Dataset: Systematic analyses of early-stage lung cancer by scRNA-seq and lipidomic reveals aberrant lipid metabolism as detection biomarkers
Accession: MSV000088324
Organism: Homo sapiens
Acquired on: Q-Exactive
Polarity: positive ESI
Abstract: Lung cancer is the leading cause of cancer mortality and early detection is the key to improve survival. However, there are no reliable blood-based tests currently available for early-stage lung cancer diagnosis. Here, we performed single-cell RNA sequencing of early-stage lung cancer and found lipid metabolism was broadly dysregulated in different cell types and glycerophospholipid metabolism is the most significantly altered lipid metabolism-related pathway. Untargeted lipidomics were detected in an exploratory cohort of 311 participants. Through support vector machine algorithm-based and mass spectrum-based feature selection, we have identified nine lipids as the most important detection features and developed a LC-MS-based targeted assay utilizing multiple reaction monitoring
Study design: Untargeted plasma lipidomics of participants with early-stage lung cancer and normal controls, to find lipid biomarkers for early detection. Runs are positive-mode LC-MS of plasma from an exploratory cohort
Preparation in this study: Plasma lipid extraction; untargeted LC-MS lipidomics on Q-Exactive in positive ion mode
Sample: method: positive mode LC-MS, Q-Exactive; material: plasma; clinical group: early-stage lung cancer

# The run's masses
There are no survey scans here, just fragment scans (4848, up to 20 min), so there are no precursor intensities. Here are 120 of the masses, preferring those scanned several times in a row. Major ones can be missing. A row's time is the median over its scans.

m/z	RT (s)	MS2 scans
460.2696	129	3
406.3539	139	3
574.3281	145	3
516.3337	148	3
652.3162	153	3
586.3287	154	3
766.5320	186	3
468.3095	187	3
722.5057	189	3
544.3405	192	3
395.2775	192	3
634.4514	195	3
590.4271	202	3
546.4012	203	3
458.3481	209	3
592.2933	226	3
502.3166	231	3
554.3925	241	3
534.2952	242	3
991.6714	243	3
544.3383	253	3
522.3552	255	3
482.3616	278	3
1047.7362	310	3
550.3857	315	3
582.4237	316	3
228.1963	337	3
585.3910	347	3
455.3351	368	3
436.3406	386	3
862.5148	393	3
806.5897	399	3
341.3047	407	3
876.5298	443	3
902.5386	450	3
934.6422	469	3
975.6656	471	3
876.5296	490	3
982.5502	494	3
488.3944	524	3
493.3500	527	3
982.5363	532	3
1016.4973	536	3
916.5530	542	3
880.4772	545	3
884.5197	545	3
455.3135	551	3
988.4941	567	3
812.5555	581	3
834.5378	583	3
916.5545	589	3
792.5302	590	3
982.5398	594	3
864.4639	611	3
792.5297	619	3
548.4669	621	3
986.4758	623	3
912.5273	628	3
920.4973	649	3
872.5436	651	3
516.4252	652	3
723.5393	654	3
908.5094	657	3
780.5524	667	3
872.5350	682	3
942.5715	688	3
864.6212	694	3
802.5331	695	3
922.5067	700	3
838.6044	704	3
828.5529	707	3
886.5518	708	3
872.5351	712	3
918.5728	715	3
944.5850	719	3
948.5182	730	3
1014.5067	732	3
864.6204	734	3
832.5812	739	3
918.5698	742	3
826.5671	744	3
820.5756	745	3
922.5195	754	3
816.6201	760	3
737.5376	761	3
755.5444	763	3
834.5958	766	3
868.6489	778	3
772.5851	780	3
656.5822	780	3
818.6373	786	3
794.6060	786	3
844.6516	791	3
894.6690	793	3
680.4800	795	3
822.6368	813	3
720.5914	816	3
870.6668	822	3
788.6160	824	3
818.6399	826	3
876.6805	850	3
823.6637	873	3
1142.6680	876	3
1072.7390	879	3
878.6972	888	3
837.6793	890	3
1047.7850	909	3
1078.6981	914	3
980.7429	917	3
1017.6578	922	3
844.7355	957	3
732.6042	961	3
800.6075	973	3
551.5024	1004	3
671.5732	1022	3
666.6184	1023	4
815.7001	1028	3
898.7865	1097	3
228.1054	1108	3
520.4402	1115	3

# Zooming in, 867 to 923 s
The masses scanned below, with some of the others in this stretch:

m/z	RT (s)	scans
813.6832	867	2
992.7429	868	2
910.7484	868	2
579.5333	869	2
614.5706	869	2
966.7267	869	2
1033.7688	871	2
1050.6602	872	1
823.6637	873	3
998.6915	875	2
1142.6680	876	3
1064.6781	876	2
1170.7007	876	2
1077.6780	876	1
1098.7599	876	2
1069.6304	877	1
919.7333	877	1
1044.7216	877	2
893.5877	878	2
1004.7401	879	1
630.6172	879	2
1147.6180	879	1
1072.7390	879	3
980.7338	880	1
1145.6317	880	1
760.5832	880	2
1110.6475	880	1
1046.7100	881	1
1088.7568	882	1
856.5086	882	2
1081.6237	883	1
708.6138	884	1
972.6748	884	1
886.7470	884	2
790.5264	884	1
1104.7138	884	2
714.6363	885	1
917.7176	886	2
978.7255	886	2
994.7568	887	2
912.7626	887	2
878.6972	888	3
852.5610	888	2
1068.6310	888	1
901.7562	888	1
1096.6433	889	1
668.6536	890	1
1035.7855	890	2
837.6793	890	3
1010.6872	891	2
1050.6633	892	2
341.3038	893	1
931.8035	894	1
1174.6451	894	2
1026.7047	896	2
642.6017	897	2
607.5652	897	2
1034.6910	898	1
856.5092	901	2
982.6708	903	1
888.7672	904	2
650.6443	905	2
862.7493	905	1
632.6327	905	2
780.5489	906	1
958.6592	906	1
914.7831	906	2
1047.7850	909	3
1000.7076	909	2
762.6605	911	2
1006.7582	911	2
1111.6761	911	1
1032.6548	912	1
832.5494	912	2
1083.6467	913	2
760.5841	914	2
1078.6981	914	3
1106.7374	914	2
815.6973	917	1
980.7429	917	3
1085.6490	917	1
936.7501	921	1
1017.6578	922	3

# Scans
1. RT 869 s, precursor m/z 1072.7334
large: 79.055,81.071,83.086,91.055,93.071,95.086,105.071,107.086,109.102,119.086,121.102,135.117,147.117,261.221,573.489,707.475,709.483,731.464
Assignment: Small ions: 135.117 C10H15+, 121.102 C9H13+, 119.086 C9H11+, 109.102 C8H13+, 107.086 C8H11+, 105.071 C8H9+, 95.086 C7H11+, 93.071 C7H9+, 91.055 C7H7+, 83.086 C6H11+, 81.071 C6H9+, 79.055 C6H7+. Often a marker: 91.055 (benzyl or tropylium); isomers are possible. Formula: undetermined. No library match.

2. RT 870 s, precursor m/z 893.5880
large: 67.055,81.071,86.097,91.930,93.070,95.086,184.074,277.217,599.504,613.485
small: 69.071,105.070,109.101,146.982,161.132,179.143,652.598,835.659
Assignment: Small ions: 109.101 C8H13+, 105.070 C8H9+, 95.086 C7H11+, 93.070 C7H9+, 86.097 C5H12N+, 81.071 C6H9+, 69.071 C5H9+, 67.055 C5H7+. Formula: undetermined. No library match.

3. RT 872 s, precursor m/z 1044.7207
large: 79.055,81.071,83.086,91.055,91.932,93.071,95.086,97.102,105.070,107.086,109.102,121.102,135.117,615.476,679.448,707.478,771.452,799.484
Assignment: Small ions: 121.102 C9H13+, 109.102 C8H13+, 107.086 C8H11+, 105.070 C8H9+, 97.102 C7H13+, 95.086 C7H11+, 93.071 C7H9+, 91.055 C7H7+, 83.086 C6H11+, 81.071 C6H9+, 79.055 C6H7+. Often a marker: 91.055 (benzyl or tropylium); isomers are possible. Formula: undetermined. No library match.

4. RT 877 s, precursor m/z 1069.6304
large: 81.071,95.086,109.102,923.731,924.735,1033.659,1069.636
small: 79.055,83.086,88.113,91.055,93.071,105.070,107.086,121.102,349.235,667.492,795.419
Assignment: Neutral losses: HCl to 1033.659. Small ions: 121.102 C9H13+, 109.102 C8H13+, 107.086 C8H11+, 105.070 C8H9+, 95.086 C7H11+, 93.071 C7H9+, 91.055 C7H7+, 88.113 C5H14N+, 83.086 C6H11+, 81.071 C6H9+, 79.055 C6H7+. Often a marker: 91.055 (benzyl or tropylium); isomers are possible. Formula: undetermined. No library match.

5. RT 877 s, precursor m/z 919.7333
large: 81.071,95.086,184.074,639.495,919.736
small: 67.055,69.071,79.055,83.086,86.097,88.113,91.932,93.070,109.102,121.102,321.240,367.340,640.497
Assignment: Small ions: 121.102 C9H13+, 109.102 C8H13+, 95.086 C7H11+, 93.070 C7H9+, 88.113 C5H14N+, 86.097 C5H12N+, 83.086 C6H11+, 81.071 C6H9+, 79.055 C6H7+, 69.071 C5H9+, 67.055 C5H7+. Formula: undetermined. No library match.

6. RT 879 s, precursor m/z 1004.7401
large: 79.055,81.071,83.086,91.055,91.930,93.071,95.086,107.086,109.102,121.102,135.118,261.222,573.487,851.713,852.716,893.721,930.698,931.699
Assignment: Small ions: 135.118 C10H15+, 121.102 C9H13+, 109.102 C8H13+, 107.086 C8H11+, 95.086 C7H11+, 93.071 C7H9+, 91.055 C7H7+, 83.086 C6H11+, 81.071 C6H9+, 79.055 C6H7+. Often a marker: 91.055 (benzyl or tropylium); isomers are possible. Formula: undetermined. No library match.

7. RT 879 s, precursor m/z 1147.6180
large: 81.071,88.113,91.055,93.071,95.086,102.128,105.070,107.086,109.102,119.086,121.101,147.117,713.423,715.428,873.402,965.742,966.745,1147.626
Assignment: Small ions: 121.101 C9H13+, 119.086 C9H11+, 109.102 C8H13+, 107.086 C8H11+, 105.070 C8H9+, 102.128 C6H16N+, 95.086 C7H11+, 93.071 C7H9+, 91.055 C7H7+, 88.113 C5H14N+, 81.071 C6H9+. Often a marker: 91.055 (benzyl or tropylium); isomers are possible. Formula: undetermined. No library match.

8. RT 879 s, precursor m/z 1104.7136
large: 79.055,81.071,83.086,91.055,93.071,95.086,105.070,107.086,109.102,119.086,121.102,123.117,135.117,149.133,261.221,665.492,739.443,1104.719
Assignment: Small ions: 135.117 C10H15+, 123.117 C9H15+, 121.102 C9H13+, 119.086 C9H11+, 109.102 C8H13+, 107.086 C8H11+, 105.070 C8H9+, 95.086 C7H11+, 93.071 C7H9+, 91.055 C7H7+, 83.086 C6H11+, 81.071 C6H9+, 79.055 C6H7+. Often a marker: 91.055 (benzyl or tropylium); isomers are possible. Formula: undetermined. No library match.

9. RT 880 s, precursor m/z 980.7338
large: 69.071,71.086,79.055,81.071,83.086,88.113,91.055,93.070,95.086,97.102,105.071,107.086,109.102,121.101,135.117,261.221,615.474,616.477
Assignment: Small ions: 135.117 C10H15+, 121.101 C9H13+, 109.102 C8H13+, 107.086 C8H11+, 105.071 C8H9+, 97.102 C7H13+, 95.086 C7H11+, 93.070 C7H9+, 91.055 C7H7+, 88.113 C5H14N+, 83.086 C6H11+, 81.071 C6H9+, 79.055 C6H7+, 71.086 C5H11+, 69.071 C5H9+. Often a marker: 91.055 (benzyl or tropylium); isomers are possible. Formula: undetermined. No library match.

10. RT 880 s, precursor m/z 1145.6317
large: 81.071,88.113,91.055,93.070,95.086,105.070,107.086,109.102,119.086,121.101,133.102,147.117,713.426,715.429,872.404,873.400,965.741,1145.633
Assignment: Small ions: 133.102 C10H13+, 121.101 C9H13+, 119.086 C9H11+, 109.102 C8H13+, 107.086 C8H11+, 105.070 C8H9+, 95.086 C7H11+, 93.070 C7H9+, 91.055 C7H7+, 88.113 C5H14N+, 81.071 C6H9+. Often a marker: 91.055 (benzyl or tropylium); isomers are possible. Formula: undetermined. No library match.

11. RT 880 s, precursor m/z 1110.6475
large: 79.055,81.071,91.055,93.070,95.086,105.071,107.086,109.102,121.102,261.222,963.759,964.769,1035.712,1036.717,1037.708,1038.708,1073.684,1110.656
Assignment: Small ions: 121.102 C9H13+, 109.102 C8H13+, 107.086 C8H11+, 105.071 C8H9+, 95.086 C7H11+, 93.070 C7H9+, 91.055 C7H7+, 81.071 C6H9+, 79.055 C6H7+. Often a marker: 91.055 (benzyl or tropylium); isomers are possible. Formula: undetermined. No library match.

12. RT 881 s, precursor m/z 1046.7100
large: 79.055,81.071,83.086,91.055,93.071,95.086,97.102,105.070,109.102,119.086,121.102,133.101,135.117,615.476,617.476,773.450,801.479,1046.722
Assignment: Small ions: 135.117 C10H15+, 133.101 C10H13+, 121.102 C9H13+, 119.086 C9H11+, 109.102 C8H13+, 105.070 C8H9+, 97.102 C7H13+, 95.086 C7H11+, 93.071 C7H9+, 91.055 C7H7+, 83.086 C6H11+, 81.071 C6H9+, 79.055 C6H7+. Often a marker: 91.055 (benzyl or tropylium); isomers are possible. Formula: undetermined. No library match.

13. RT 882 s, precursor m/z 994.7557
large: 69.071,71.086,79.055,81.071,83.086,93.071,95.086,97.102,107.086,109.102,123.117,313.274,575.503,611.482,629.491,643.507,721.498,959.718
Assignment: Small ions: 123.117 C9H15+, 109.102 C8H13+, 107.086 C8H11+, 97.102 C7H13+, 95.086 C7H11+, 93.071 C7H9+, 83.086 C6H11+, 81.071 C6H9+, 79.055 C6H7+, 71.086 C5H11+, 69.071 C5H9+. Formula: undetermined. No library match.

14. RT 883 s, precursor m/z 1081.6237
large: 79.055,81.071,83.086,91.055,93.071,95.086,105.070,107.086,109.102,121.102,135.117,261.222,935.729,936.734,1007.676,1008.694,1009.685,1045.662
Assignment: Small ions: 135.117 C10H15+, 121.102 C9H13+, 109.102 C8H13+, 107.086 C8H11+, 105.070 C8H9+, 95.086 C7H11+, 93.071 C7H9+, 91.055 C7H7+, 83.086 C6H11+, 81.071 C6H9+, 79.055 C6H7+. Often a marker: 91.055 (benzyl or tropylium); isomers are possible. Formula: undetermined. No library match.

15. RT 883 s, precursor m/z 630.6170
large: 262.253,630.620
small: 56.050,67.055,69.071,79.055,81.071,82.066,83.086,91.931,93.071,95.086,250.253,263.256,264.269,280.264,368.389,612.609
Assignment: Likely the lipid Cer 42:2;O2 (C42H81NO3, [M+H-H2O]+). (p = 0.73).
Annotated peaks:
  m/z 81.071 C6H9+
  m/z 82.066 C5H8N+
  m/z 250.253 C17H32N+
  m/z 262.253 C18H32N+
  m/z 264.269 C18H34N+
  m/z 280.264 C18H34NO+
  m/z 630.620 C42H80NO2+ precursor

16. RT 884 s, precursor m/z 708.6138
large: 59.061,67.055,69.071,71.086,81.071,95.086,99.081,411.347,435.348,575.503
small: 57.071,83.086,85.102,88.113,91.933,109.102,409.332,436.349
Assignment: Ion formula C43H82NO6+; adduct and structure open. (p = 0.99).
Annotated peaks:
  m/z 57.071 C4H9+
  m/z 67.055 C5H7+
  m/z 69.071 C5H9+
  m/z 71.086 C5H11+
  m/z 81.071 C6H9+
  m/z 83.086 C6H11+
  m/z 85.102 C6H13+
  m/z 95.086 C7H11+
  m/z 99.081 C6H11O+
  m/z 109.102 C8H13+
  m/z 409.332 C25H45O4+
  m/z 411.347 C25H47O4+
  m/z 435.348 C27H47O4+
  m/z 575.503 C37H67O4+

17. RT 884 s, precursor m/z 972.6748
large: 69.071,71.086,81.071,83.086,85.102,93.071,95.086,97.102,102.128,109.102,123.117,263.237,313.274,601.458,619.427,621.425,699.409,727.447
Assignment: Small ions: 123.117 C9H15+, 109.102 C8H13+, 102.128 C6H16N+, 97.102 C7H13+, 95.086 C7H11+, 93.071 C7H9+, 85.102 C6H13+, 83.086 C6H11+, 81.071 C6H9+, 71.086 C5H11+, 69.071 C5H9+. Formula: undetermined. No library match.

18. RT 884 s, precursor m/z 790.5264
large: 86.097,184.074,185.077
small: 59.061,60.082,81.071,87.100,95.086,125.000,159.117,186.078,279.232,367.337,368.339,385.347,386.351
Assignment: Ion formula probably C41H77NO11P+. (p = 0.76).
Annotated peaks:
  m/z 86.097 C5H12N+
  m/z 125.000 C2H6O4P+
  m/z 184.074 C5H15NO4P+
  m/z 367.337 C27H43+
  m/z 385.347 C27H45O+
Structure candidates for C41H77NO11P [M+H]+, most likely first:
  CCCCCCCCCCCCCCC(=O)OCC(COP(=O)(O)OCC[N+](C)(C)C)OC(=O)CC=CCC1C(O)CC(O)C1C=CC(O)CCCCC, p=10%
  CCCCCCCCCCCCCCC(=O)OC(COC(=O)CC=CCC1C(O)CC(O)C1C=CC(O)CCCCC)COP(=O)(O)OCC[N+](C)(C)C, p=8%
  CCCCCCCCCCCCCCCC(=O)OCC(COP(=O)(O)OCC[N+](C)(C)C)OC(=O)CCCCCCCC(C=CC=O)OC1CCCCO1, p=5%
  something else, p=77%

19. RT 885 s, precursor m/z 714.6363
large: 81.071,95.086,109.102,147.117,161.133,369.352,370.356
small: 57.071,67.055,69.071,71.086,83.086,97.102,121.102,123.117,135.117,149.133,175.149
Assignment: Ion formula probably C46H84NO4+. (p = 0.76).
Annotated peaks:
  m/z 57.071 C4H9+
  m/z 67.055 C5H7+
  m/z 69.071 C5H9+
  m/z 71.086 C5H11+
  m/z 81.071 C6H9+
  m/z 83.086 C6H11+
  m/z 95.086 C7H11+
  m/z 97.102 C7H13+
  m/z 109.102 C8H13+
  m/z 121.102 C9H13+
  m/z 123.117 C9H15+
  m/z 135.117 C10H15+
  m/z 147.117 C11H15+
  m/z 149.133 C11H17+
  m/z 161.133 C12H17+
  m/z 175.149 C13H19+
  m/z 369.352 C27H45+

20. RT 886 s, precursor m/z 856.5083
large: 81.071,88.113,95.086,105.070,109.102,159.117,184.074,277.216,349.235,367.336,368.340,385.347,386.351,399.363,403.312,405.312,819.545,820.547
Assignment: Small ions: 109.102 C8H13+, 105.070 C8H9+, 95.086 C7H11+, 88.113 C5H14N+, 81.071 C6H9+. Formula: undetermined. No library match.

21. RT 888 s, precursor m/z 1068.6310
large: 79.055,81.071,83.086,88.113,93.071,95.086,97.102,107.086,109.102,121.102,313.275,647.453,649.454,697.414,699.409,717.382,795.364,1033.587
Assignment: Small ions: 121.102 C9H13+, 109.102 C8H13+, 107.086 C8H11+, 97.102 C7H13+, 95.086 C7H11+, 93.071 C7H9+, 88.113 C5H14N+, 83.086 C6H11+, 81.071 C6H9+, 79.055 C6H7+. Formula: undetermined. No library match.

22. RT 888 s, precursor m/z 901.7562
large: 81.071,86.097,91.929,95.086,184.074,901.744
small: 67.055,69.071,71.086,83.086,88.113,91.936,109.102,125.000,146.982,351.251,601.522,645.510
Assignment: Small ions: 109.102 C8H13+, 95.086 C7H11+, 88.113 C5H14N+, 86.097 C5H12N+, 83.086 C6H11+, 81.071 C6H9+, 71.086 C5H11+, 69.071 C5H9+, 67.055 C5H7+. Formula: undetermined. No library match.

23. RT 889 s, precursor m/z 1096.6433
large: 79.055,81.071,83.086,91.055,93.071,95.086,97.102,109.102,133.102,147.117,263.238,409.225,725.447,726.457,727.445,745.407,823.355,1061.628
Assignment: Small ions: 133.102 C10H13+, 109.102 C8H13+, 97.102 C7H13+, 95.086 C7H11+, 93.071 C7H9+, 91.055 C7H7+, 83.086 C6H11+, 81.071 C6H9+, 79.055 C6H7+. Often a marker: 91.055 (benzyl or tropylium); isomers are possible. Formula: undetermined. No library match.

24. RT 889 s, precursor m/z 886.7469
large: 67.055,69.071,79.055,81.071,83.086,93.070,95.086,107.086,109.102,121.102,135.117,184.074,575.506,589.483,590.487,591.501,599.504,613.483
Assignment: The ion is best explained as C55H100NO7+.
Annotated peaks:
  m/z 67.055 C5H7+
  m/z 69.071 C5H9+
  m/z 79.055 C6H7+
  m/z 81.071 C6H9+
  m/z 83.086 C6H11+
  m/z 93.070 C7H9+
  m/z 95.086 C7H11+
  m/z 107.086 C8H11+
  m/z 109.102 C8H13+
  m/z 121.102 C9H13+
  m/z 135.117 C10H15+
  m/z 575.506 C37H67O4+
  m/z 589.483 C37H65O5+
  m/z 591.501 C37H67O5+
  m/z 599.504 C39H67O4+
  m/z 613.483 C39H65O5+

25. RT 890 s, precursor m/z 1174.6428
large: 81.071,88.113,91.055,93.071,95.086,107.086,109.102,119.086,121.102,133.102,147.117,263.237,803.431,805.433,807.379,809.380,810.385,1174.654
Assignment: Small ions: 147.117 C11H15+, 133.102 C10H13+, 121.102 C9H13+, 119.086 C9H11+, 109.102 C8H13+, 107.086 C8H11+, 95.086 C7H11+, 93.071 C7H9+, 91.055 C7H7+, 88.113 C5H14N+, 81.071 C6H9+. Often a marker: 91.055 (benzyl or tropylium); isomers are possible. Formula: undetermined. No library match.

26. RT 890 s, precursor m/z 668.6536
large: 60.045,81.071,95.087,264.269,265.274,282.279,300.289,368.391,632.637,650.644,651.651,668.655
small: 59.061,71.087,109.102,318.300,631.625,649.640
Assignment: Likely the lipid Cer 42:0;O3 (C42H85NO4, [M+H]+). (p = 0.71).
Annotated peaks:
  m/z 60.045 C2H6NO+
  m/z 71.087 C5H11+
  m/z 81.071 C6H9+
  m/z 95.087 C7H11+
  m/z 109.102 C8H13+
  m/z 264.269 C18H34N+
  m/z 282.279 C18H36NO+
  m/z 300.289 C18H38NO2+
  m/z 318.300 C18H40NO3+
  m/z 368.391 C24H50NO+
  m/z 632.637 C42H82NO2+ (2 H2O lost)
  m/z 650.644 C42H84NO3+ (H2O lost)
  m/z 668.655 C42H86NO4+ precursor

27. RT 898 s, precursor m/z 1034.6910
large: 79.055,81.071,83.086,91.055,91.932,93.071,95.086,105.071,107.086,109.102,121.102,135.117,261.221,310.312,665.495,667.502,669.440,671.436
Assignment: Small ions: 135.117 C10H15+, 121.102 C9H13+, 109.102 C8H13+, 107.086 C8H11+, 105.071 C8H9+, 95.086 C7H11+, 93.071 C7H9+, 91.055 C7H7+, 83.086 C6H11+, 81.071 C6H9+, 79.055 C6H7+. Often a marker: 91.055 (benzyl or tropylium); isomers are possible. Formula: undetermined. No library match.

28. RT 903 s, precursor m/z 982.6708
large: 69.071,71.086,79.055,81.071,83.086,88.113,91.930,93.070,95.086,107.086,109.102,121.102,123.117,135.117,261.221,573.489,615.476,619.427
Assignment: Small ions: 135.117 C10H15+, 123.117 C9H15+, 121.102 C9H13+, 109.102 C8H13+, 107.086 C8H11+, 95.086 C7H11+, 93.070 C7H9+, 88.113 C5H14N+, 83.086 C6H11+, 81.071 C6H9+, 79.055 C6H7+, 71.086 C5H11+, 69.071 C5H9+. Formula: undetermined. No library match.

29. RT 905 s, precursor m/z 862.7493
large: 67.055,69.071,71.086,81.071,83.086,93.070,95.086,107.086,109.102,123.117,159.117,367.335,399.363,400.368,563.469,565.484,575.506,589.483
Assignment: Ion formula C53H100NO7+; adduct and structure open. (p = 0.95).
Annotated peaks:
  m/z 67.055 C5H7+
  m/z 69.071 C5H9+
  m/z 71.086 C5H11+
  m/z 81.071 C6H9+
  m/z 83.086 C6H11+
  m/z 93.070 C7H9+
  m/z 95.086 C7H11+
  m/z 107.086 C8H11+
  m/z 109.102 C8H13+
  m/z 123.117 C9H15+
  m/z 159.117 C12H15+
  m/z 367.335 C27H43+
  m/z 399.363 C28H47O+
  m/z 563.469 C35H63O5+
  m/z 565.484 C35H65O5+
  m/z 575.506 C37H67O4+
  m/z 589.483 C37H65O5+

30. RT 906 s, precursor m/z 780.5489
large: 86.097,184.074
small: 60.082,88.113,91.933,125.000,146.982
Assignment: Ion formula probably C44H79NO8P+. This scan alone may not settle the call. (p = 0.73).
Annotated peaks:
  m/z 86.097 C5H12N+
  m/z 88.113 C5H14N+
  m/z 125.000 C2H6O4P+
  m/z 184.074 C5H15NO4P+

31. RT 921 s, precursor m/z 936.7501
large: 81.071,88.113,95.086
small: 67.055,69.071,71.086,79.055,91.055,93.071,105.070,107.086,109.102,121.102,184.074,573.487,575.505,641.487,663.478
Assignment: Small ions: 121.102 C9H13+, 109.102 C8H13+, 107.086 C8H11+, 105.070 C8H9+, 95.086 C7H11+, 93.071 C7H9+, 91.055 C7H7+, 88.113 C5H14N+, 81.071 C6H9+, 79.055 C6H7+, 71.086 C5H11+, 69.071 C5H9+, 67.055 C5H7+. Formula: undetermined. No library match.

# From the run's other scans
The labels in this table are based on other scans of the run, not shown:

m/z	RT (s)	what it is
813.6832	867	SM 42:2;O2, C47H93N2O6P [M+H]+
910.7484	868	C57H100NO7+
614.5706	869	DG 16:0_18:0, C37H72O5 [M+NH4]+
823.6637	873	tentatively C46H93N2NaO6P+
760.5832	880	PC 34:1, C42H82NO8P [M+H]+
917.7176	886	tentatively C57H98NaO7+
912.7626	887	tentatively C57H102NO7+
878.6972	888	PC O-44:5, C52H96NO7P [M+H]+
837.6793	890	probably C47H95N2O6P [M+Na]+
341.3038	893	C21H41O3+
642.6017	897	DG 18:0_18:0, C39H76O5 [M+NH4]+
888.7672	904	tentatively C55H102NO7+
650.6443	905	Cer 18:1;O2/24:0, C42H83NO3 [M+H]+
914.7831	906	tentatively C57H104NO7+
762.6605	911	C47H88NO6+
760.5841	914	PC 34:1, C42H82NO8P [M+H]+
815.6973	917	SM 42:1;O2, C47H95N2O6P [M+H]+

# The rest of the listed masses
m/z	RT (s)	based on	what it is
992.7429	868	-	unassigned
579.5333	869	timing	probably [M+H-H2O]+ of the molecule that gives 614.5706 (DG 16:0_18:0)
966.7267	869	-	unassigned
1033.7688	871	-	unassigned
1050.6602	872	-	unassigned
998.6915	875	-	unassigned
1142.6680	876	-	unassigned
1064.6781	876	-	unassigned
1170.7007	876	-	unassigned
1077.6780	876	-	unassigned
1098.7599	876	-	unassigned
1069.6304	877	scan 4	unassigned
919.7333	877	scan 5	unassigned
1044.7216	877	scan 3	unassigned
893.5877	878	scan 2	unassigned
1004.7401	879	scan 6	unassigned
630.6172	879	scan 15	likely Cer 42:2;O2, C42H81NO3 [M+H-H2O]+
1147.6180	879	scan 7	unassigned
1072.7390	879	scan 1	unassigned
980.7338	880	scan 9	unassigned
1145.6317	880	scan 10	unassigned
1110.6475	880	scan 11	unassigned
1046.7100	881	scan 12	unassigned
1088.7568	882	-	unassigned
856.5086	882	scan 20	unassigned
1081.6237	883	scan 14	unassigned
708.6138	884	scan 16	C43H82NO6+
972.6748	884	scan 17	unassigned
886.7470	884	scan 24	C55H100NO7+
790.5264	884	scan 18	tentatively C41H77NO11P+
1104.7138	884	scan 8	unassigned
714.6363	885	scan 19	tentatively C46H84NO4+
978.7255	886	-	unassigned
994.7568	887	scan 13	unassigned
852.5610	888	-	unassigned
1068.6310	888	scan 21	unassigned
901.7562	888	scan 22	unassigned
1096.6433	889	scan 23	unassigned
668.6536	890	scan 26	likely Cer 42:0;O3, C42H85NO4 [M+H]+
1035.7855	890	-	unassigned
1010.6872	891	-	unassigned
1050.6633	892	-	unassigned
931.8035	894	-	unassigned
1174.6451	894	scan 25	unassigned
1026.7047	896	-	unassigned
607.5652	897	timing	probably [M+H-H2O]+ of the molecule that gives 642.6017 (DG 18:0_18:0)
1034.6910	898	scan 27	unassigned
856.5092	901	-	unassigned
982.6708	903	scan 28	unassigned
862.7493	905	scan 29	C53H100NO7+
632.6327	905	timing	probably [M+H-H2O]+ of the molecule that gives 650.6443 (Cer 18:1;O2/24:0)
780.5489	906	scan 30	tentatively C44H79NO8P+
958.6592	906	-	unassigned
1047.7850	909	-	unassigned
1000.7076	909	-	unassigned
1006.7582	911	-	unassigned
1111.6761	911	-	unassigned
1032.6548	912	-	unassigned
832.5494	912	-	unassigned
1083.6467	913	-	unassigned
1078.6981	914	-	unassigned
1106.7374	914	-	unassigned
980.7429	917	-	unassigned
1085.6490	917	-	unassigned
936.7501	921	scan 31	unassigned
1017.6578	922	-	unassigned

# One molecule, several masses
- At 869 s, 2 masses probably come from one molecule, DG 16:0_18:0 (C37H72O5): 614.5706 [M+NH4]+ and 579.5333 [M+H-H2O]+.
- At 897 s, 2 masses probably come from one molecule, DG 18:0_18:0 (C39H76O5): 642.6017 [M+NH4]+ and 607.5652 [M+H-H2O]+.
- At 905 s, 2 masses probably come from one molecule, Cer 18:1;O2/24:0 (C42H83NO3): 650.6443 [M+H]+ and 632.6327 [M+H-H2O]+.